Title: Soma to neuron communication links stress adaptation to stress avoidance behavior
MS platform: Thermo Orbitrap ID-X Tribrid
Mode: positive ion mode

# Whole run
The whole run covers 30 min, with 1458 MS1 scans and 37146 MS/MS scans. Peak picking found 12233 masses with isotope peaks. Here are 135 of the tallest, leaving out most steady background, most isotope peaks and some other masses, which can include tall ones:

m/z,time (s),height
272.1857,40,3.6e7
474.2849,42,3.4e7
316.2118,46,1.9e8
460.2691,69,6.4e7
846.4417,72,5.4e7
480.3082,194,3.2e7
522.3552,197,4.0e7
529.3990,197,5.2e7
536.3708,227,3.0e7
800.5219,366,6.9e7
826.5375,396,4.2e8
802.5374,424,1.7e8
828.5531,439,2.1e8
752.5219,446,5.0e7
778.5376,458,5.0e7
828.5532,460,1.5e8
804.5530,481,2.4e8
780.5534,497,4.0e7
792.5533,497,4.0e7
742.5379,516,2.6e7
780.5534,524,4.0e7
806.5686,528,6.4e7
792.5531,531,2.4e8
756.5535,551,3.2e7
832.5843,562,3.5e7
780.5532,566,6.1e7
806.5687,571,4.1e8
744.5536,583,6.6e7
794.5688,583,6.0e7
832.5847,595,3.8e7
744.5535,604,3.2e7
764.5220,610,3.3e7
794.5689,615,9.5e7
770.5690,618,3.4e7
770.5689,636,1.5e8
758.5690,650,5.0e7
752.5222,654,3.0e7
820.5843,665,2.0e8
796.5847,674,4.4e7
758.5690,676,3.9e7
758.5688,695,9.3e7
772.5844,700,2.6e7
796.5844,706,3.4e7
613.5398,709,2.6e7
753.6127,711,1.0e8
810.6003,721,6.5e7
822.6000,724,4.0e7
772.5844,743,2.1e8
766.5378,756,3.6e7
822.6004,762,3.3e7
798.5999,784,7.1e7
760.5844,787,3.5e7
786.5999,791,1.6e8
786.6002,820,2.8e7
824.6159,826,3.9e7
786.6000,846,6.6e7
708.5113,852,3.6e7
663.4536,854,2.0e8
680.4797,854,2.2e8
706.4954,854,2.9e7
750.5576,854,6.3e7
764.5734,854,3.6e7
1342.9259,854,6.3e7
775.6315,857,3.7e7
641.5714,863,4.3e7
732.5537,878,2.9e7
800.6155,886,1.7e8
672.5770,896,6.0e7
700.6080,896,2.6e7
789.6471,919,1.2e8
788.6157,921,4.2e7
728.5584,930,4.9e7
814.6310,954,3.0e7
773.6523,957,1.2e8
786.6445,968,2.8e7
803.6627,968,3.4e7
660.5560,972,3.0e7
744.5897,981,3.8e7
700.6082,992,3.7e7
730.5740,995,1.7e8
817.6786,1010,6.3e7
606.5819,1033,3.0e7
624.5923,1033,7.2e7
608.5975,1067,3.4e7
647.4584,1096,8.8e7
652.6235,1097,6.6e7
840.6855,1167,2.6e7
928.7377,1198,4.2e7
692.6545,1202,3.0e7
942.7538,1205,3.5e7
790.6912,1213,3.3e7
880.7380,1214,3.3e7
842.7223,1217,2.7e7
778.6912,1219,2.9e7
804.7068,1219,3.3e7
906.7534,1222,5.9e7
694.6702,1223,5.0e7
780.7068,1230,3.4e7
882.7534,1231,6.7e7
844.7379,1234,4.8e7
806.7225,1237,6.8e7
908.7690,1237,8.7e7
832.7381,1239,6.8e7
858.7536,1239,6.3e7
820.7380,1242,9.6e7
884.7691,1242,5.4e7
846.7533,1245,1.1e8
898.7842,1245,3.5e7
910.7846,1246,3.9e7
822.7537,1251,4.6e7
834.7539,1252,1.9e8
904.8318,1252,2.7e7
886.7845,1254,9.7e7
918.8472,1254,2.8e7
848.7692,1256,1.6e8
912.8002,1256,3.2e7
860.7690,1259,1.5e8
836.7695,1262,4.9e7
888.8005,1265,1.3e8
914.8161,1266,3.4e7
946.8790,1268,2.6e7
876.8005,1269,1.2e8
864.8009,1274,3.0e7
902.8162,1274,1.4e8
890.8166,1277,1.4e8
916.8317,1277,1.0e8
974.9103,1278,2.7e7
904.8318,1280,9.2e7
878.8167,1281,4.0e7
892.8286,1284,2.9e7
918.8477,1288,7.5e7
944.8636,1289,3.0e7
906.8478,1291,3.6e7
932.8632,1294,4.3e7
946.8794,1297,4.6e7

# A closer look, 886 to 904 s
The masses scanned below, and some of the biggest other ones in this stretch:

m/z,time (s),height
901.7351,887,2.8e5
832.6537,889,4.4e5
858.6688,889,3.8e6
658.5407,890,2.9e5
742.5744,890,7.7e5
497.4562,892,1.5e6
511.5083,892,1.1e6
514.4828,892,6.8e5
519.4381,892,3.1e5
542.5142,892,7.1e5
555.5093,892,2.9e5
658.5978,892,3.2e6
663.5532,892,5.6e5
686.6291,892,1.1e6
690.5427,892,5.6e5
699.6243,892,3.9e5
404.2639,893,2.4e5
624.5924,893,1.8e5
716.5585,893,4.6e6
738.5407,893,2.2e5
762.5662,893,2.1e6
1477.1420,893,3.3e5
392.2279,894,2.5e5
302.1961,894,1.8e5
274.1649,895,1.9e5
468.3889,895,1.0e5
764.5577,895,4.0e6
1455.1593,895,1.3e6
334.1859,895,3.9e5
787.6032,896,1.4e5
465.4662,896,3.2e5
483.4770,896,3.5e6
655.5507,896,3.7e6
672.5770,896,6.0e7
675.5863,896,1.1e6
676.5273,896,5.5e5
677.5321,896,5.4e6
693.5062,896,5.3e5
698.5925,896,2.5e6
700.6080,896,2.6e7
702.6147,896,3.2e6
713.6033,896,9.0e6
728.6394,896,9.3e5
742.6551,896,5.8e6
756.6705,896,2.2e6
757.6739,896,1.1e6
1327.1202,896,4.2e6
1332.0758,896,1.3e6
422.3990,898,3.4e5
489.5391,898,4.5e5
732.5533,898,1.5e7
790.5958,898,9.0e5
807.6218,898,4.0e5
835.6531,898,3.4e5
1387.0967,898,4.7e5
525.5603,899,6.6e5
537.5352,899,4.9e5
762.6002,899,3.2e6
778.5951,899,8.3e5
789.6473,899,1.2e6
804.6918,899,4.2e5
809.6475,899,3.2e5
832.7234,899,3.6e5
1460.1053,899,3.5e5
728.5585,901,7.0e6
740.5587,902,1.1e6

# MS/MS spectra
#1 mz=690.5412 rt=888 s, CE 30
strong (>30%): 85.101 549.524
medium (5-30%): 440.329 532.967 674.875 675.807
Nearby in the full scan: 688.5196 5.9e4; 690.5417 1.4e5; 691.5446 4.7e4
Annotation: Reads as inorganic or metal-containing ion.

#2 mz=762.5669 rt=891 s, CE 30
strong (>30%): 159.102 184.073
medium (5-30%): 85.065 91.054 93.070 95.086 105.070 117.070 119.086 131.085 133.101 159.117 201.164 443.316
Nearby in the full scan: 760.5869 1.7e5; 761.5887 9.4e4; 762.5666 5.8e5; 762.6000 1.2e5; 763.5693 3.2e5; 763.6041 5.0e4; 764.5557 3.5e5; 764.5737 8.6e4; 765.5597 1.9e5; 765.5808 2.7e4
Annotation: Small ions: 159.102 C8H15O3+, 133.101 C10H13+, 131.085 C10H11+, 117.070 C9H9+, 105.070 C8H9+, 95.086 C7H11+, 93.070 C7H9+, 91.054 C7H7+, 85.065 C5H9O+. Commonly read as 91.054 (benzyl or tropylium), though other structures fit.

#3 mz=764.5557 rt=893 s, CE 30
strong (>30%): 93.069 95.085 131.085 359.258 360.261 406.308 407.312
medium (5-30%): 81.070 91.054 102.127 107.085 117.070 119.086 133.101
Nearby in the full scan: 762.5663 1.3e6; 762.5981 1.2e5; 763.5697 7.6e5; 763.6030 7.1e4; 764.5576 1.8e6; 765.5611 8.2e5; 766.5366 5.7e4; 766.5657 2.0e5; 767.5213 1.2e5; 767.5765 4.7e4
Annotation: Ion formula probably C42H80NNaO7P+.
Fragment ions:
- m/z 81.070 C6H9+
- m/z 91.054 C7H7+
- m/z 93.069 C7H9+
- m/z 95.085 C7H11+
- m/z 102.127 C6H16N+
- m/z 107.085 C8H11+
- m/z 117.070 C9H9+
- m/z 119.086 C9H11+
- m/z 131.085 C10H11+
- m/z 133.101 C10H13+
- m/z 359.258 C23H35O3+
- m/z 407.312 C23H44NaO4+

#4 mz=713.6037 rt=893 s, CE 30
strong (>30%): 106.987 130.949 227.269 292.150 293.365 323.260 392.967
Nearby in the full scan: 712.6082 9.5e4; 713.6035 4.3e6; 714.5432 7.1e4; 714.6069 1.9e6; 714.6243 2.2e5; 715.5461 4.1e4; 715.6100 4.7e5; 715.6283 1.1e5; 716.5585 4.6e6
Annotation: Ion formula probably C41H81N2O7+. This ion alone may not settle the call. Much of the strong signal is not assigned to this ion.

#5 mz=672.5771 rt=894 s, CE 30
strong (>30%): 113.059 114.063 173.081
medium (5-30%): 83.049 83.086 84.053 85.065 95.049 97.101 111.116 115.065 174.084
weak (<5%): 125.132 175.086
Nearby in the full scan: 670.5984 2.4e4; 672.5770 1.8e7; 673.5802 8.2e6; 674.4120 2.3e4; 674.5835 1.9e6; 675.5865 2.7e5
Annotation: Ion C39H78NO7+, likely [M+NH4]+ of C39H74O7; structure open.
Fragment ions:
- m/z 83.049 C5H7O+
- m/z 83.086 C6H11+
- m/z 85.065 C5H9O+
- m/z 95.049 C6H7O+
- m/z 97.101 C7H13+
- m/z 111.116 C8H15+
- m/z 113.059 C6H9O2+
- m/z 173.081 C8H13O4+

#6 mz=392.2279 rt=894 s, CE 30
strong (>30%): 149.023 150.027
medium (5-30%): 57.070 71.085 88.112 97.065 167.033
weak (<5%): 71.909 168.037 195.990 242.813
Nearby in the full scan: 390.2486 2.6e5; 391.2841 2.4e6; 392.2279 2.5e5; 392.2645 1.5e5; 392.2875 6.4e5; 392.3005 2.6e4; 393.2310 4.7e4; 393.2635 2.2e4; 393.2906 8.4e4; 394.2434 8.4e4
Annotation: Ion formula probably C18H34NO8+. This spectrum alone may not be enough to confirm it. The spectrum may be mixed.
Fragment ions:
- m/z 57.070 C4H9+
- m/z 71.085 C5H11+
- m/z 97.065 C6H9O+
- m/z 149.023 C8H5O3+
- m/z 167.033 C8H7O4+

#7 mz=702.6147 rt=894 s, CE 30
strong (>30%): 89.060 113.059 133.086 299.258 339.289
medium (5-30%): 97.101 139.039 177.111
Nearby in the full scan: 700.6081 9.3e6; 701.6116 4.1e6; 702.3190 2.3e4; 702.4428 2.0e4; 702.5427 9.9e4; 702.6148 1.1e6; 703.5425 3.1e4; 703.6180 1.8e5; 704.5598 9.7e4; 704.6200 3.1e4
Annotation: Ion formula probably C41H82NO7+. What was isolated is the M+2 isotope of that ion.

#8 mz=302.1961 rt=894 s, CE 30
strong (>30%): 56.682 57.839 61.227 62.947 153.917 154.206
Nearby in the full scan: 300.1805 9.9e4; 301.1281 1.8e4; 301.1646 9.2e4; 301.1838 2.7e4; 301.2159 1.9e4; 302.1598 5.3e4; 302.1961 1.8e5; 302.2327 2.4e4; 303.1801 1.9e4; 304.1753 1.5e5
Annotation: Ion formula probably C15H28NO5+. This scan alone may not settle the call. Much of the strong signal is not assigned to this ion.

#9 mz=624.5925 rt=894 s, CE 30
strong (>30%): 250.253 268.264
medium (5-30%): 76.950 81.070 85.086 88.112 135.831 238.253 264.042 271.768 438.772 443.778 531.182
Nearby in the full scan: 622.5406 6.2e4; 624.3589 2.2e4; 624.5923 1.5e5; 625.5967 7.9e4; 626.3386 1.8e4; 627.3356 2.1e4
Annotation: A weak lead: Cer 39:1;O3, C39H77NO4, [M+H]+.
Fragment ions:
- m/z 81.070 C6H9+
- m/z 88.112 C5H14N+
- m/z 238.253 C16H32N+
- m/z 250.253 C17H32N+

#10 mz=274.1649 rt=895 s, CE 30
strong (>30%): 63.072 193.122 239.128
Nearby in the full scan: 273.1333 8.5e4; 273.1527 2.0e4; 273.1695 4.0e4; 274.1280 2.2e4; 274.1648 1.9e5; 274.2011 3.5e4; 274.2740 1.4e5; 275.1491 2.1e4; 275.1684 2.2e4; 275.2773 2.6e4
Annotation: Ion formula probably C13H24NO5+. The spectrum may be mixed.
Fragment ions:
- m/z 193.122 C12H17O2+
- m/z 239.128 C13H19O4+ loss of H2O + NH3

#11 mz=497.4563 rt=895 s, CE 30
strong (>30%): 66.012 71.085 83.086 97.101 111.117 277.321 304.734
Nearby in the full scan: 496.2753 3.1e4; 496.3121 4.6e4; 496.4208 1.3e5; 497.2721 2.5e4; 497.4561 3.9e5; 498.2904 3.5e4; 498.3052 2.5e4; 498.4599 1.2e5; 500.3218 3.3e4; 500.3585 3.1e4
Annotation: Ion formula probably C31H61O4+.
Fragment ions:
- m/z 71.085 C5H11+
- m/z 83.086 C6H11+
- m/z 97.101 C7H13+
- m/z 111.117 C8H15+

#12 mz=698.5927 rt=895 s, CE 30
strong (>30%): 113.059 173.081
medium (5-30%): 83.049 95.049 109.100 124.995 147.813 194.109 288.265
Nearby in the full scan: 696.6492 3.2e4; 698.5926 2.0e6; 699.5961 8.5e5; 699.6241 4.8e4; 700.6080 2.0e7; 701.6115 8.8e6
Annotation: Ion formula probably C41H80NO7+. This scan alone may not settle the call.
Fragment ions:
- m/z 83.049 C5H7O+
- m/z 95.049 C6H7O+
- m/z 113.059 C6H9O2+
- m/z 173.081 C8H13O4+
- m/z 194.109 C15H14+•

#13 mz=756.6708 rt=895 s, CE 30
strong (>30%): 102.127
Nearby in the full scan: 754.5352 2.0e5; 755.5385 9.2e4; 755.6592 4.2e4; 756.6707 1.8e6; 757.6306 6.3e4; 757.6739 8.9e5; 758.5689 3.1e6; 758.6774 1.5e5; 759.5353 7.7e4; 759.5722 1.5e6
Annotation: Ion formula probably C45H90NO7+. This scan alone may not settle the call.

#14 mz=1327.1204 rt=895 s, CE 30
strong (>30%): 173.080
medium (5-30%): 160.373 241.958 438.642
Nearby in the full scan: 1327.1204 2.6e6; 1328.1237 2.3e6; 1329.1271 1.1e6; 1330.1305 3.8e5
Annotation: Ion C78H152NO14+, likely [2M+NH4]+ of C39H74O7; structure open. This ion alone may not settle the call.
Fragment ions:
- m/z 173.080 C8H13O4+

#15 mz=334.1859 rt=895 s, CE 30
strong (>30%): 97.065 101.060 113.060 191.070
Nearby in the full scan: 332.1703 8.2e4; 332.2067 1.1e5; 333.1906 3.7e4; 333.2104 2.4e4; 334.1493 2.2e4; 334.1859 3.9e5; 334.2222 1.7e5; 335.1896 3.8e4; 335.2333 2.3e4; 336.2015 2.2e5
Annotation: Composition C15H28NO7+; not identified further. This scan alone may not settle the call.
Fragment ions:
- m/z 97.065 C6H9O+
- m/z 101.060 C5H9O2+
- m/z 113.060 C6H9O2+

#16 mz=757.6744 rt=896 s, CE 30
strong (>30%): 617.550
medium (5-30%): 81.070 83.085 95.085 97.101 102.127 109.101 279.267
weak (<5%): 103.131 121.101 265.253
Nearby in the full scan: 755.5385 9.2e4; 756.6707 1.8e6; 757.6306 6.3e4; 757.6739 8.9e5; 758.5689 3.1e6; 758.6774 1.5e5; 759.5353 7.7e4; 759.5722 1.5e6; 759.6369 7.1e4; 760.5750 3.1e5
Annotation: Ion formula probably C45H90NO7+. What was isolated is the M+1 isotope of that ion.

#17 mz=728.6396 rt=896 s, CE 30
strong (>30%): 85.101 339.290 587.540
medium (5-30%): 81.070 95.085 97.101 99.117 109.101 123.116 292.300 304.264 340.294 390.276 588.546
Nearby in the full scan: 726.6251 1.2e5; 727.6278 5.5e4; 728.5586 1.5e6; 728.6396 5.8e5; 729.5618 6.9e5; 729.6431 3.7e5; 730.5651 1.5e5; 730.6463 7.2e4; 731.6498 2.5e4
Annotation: Tentative formulas, best first: C43H86NO7+, score 0.62. If C43H86NO7+: peaks explained: 339.290 C21H39O3+, 292.300 C20H38N+, 123.116 C9H15+, 109.101 C8H13+, 99.117 C7H15+, 97.101 C7H13+, 95.085 C7H11+, 85.101 C6H13+, 81.070 C6H9+. The spectrum may be mixed.

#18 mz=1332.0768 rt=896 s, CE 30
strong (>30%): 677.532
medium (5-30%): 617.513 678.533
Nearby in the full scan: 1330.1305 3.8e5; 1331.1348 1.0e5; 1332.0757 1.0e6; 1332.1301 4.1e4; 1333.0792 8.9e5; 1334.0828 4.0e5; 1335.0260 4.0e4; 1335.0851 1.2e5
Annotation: Elutes with scan 5, and the two masses fit one molecule, C39H74O7, as [M+NH4]+ there and [2M+Na]+ here. So this ion is probably C78H148NaO14+.

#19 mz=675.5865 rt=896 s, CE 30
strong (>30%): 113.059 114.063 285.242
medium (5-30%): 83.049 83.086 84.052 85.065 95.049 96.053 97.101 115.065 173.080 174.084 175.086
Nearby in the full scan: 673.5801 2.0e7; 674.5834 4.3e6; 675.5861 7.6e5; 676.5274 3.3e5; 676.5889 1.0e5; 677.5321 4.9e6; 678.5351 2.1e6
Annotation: Small ions: 173.080 C8H13O4+, 113.059 C6H9O2+, 97.101 C7H13+, 95.049 C6H7O+, 85.065 C5H9O+, 83.086 C6H11+, 83.049 C5H7O+.

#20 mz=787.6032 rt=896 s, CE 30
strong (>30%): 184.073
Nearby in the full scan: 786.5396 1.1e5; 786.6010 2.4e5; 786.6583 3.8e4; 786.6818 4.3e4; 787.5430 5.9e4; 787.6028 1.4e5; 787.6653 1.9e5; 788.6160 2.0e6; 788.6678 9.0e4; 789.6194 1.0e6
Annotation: Composition C44H85NO8P+; not identified further. Likely class: Glycerophospholipids. What was isolated is the M+1 isotope of that ion. The spectrum may be mixed.

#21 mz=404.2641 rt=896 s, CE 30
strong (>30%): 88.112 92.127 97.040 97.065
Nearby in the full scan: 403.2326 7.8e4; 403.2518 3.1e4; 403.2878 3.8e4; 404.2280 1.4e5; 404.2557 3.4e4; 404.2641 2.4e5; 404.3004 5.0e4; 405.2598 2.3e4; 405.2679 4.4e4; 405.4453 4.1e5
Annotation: Ion formula probably C20H38NO7+. This scan alone may not settle the call.
Fragment ions:
- m/z 88.112 C5H14N+
- m/z 97.065 C6H9O+

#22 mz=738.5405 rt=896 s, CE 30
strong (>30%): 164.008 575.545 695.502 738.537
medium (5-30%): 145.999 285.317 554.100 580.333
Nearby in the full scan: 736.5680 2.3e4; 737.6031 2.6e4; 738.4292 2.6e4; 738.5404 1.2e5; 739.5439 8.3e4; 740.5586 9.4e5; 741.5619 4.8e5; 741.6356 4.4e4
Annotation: Ion formula probably C40H78NNaO7P+. This scan alone may not settle the call.

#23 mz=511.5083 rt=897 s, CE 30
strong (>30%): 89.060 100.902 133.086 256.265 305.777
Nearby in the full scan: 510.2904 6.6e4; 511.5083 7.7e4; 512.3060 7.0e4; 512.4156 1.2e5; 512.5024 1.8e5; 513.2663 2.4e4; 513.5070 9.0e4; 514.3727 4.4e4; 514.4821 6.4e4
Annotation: Ion C33H67O3+, likely [M+H]+ of C33H66O3; structure open. This scan alone may not settle the call.

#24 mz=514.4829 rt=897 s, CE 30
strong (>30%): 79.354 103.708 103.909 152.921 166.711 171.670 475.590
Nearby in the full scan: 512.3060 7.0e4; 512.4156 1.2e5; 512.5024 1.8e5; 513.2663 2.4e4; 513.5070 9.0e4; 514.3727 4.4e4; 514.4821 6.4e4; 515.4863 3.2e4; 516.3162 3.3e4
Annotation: Appears at about the same time as scan 11, and the two masses fit one molecule, C31H60O4, as [M+H]+ there and [M+NH4]+ here. That would make the ion C31H64NO4+.

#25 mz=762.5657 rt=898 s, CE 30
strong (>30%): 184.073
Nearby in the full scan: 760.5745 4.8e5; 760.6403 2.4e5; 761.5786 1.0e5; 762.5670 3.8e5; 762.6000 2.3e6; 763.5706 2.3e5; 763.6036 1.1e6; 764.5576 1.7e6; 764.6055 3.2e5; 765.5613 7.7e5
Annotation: A weak lead: PC 33:1;O, C41H81NO9P, [M]+. The spectrum may be mixed.
Fragment ions:
- m/z 184.073 C5H15NO4P+

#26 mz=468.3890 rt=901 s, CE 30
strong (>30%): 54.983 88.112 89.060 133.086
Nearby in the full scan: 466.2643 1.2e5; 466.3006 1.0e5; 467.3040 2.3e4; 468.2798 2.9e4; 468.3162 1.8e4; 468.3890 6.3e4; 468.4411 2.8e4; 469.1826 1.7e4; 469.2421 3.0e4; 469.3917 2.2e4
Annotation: Ion formula probably C24H54NO7+. This scan alone may not settle the call. The spectrum may be mixed.

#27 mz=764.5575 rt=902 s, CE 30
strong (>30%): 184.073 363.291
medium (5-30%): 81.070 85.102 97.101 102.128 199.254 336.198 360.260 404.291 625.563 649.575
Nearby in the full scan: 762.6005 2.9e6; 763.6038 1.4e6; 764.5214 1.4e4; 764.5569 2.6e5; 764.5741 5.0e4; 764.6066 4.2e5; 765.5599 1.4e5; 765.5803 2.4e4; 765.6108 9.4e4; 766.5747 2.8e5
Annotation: Small ions: 102.128 C6H16N+, 97.101 C7H13+, 81.070 C6H9+. The spectrum may be mixed.

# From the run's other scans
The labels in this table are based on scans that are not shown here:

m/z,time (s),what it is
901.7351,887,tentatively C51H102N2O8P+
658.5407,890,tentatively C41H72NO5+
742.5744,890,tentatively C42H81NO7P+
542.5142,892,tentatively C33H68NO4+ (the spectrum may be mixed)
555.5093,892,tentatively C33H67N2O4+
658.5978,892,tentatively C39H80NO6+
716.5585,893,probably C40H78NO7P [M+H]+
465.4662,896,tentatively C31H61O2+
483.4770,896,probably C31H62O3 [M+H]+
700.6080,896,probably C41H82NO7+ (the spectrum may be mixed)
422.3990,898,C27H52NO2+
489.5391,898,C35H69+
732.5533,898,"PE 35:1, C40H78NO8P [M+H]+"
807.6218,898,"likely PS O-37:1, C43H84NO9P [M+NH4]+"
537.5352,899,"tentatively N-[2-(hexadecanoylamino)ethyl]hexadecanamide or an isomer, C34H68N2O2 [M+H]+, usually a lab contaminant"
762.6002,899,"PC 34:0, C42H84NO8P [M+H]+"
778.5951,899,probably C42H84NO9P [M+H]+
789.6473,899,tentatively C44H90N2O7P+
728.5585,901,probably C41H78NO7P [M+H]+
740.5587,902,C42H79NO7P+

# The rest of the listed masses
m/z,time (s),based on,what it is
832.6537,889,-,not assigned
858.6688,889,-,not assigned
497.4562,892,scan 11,"tentatively C31H61O4+, which with 519.4381 and 514.4828 fits [M+H]+ of C31H60O4"
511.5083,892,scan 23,probably C33H66O3 [M+H]+
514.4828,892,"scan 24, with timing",probably [M+NH4]+ of the molecule that gives 497.4562 (tentatively C31H60O4)
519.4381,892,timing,probably [M+Na]+ of the molecule that gives 497.4562 (tentatively C31H60O4)
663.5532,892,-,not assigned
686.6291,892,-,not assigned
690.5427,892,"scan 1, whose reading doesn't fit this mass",not assigned
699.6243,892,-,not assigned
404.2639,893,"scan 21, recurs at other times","tentatively C20H38NO7+ (perhaps background, or a peak's tail)"
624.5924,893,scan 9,"tentatively Cer 39:1;O3, C39H77NO4 [M+H]+"
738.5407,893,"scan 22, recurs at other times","tentatively C40H78NNaO7P+ (perhaps background, or a peak's tail)"
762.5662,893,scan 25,"tentatively PC 33:1;O, C41H81NO9P [M]+ (the spectrum may be mixed)"
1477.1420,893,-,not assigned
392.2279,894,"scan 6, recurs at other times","tentatively C18H34NO8+ (the spectrum may be mixed) (perhaps background, or a peak's tail)"
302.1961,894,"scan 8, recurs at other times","tentatively C15H28NO5+ (the spectrum may be mixed) (perhaps background, or a peak's tail)"
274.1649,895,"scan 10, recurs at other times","tentatively C13H24NO5+ (the spectrum may be mixed) (perhaps background, or a peak's tail)"
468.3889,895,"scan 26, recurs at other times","tentatively C24H54NO7+ (the spectrum may be mixed) (perhaps background, or a peak's tail)"
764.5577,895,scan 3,tentatively C42H80NNaO7P+
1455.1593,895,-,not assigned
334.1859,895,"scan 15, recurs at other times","probably C15H28NO7+ (perhaps background, or a peak's tail)"
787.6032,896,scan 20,perhaps an isotope peak of C44H85NO8P+
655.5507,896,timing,probably [M+H]+ of the molecule that gives 672.5770 (C39H74O7)
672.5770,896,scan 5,probably C39H74O7 [M+NH4]+
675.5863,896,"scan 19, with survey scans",probably an isotope peak of 672.5770
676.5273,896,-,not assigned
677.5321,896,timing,probably [M+Na]+ of the molecule that gives 672.5770 (C39H74O7)
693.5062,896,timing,probably [M+K]+ of the molecule that gives 672.5770 (C39H74O7)
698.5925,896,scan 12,tentatively C41H80NO7+
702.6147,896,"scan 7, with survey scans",probably an isotope peak of 700.6080
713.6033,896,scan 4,tentatively C41H81N2O7+ (the spectrum may be mixed)
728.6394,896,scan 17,not assigned
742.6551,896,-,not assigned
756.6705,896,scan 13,tentatively C45H90NO7+
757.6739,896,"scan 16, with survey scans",probably an isotope peak of 756.6705
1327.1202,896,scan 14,probably C39H74O7 [2M+NH4]+
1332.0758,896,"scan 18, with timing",probably [2M+Na]+ of the molecule that gives 672.5770 (C39H74O7)
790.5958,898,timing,probably [M+H]+ of the molecule that gives 807.6218 (likely PS O-37:1)
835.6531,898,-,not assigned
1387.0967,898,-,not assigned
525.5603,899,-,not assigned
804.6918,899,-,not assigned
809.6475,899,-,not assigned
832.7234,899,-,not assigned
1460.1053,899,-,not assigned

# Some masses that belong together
- At 892 s, 3 masses probably come from one molecule, C31H60O4: 497.4562 [M+H]+, 519.4381 [M+Na]+ and 514.4828 [M+NH4]+.
- At 896 s, 5 masses probably come from one molecule, C39H74O7: 672.5770 [M+NH4]+, 655.5507 [M+H]+, 677.5321 [M+Na]+, 693.5062 [M+K]+ and 1332.0758 [2M+Na]+.
- At 898 s, 2 masses probably come from one molecule, likely PS O-37:1 (C43H84NO9P): 807.6218 [M+NH4]+ and 790.5958 [M+H]+.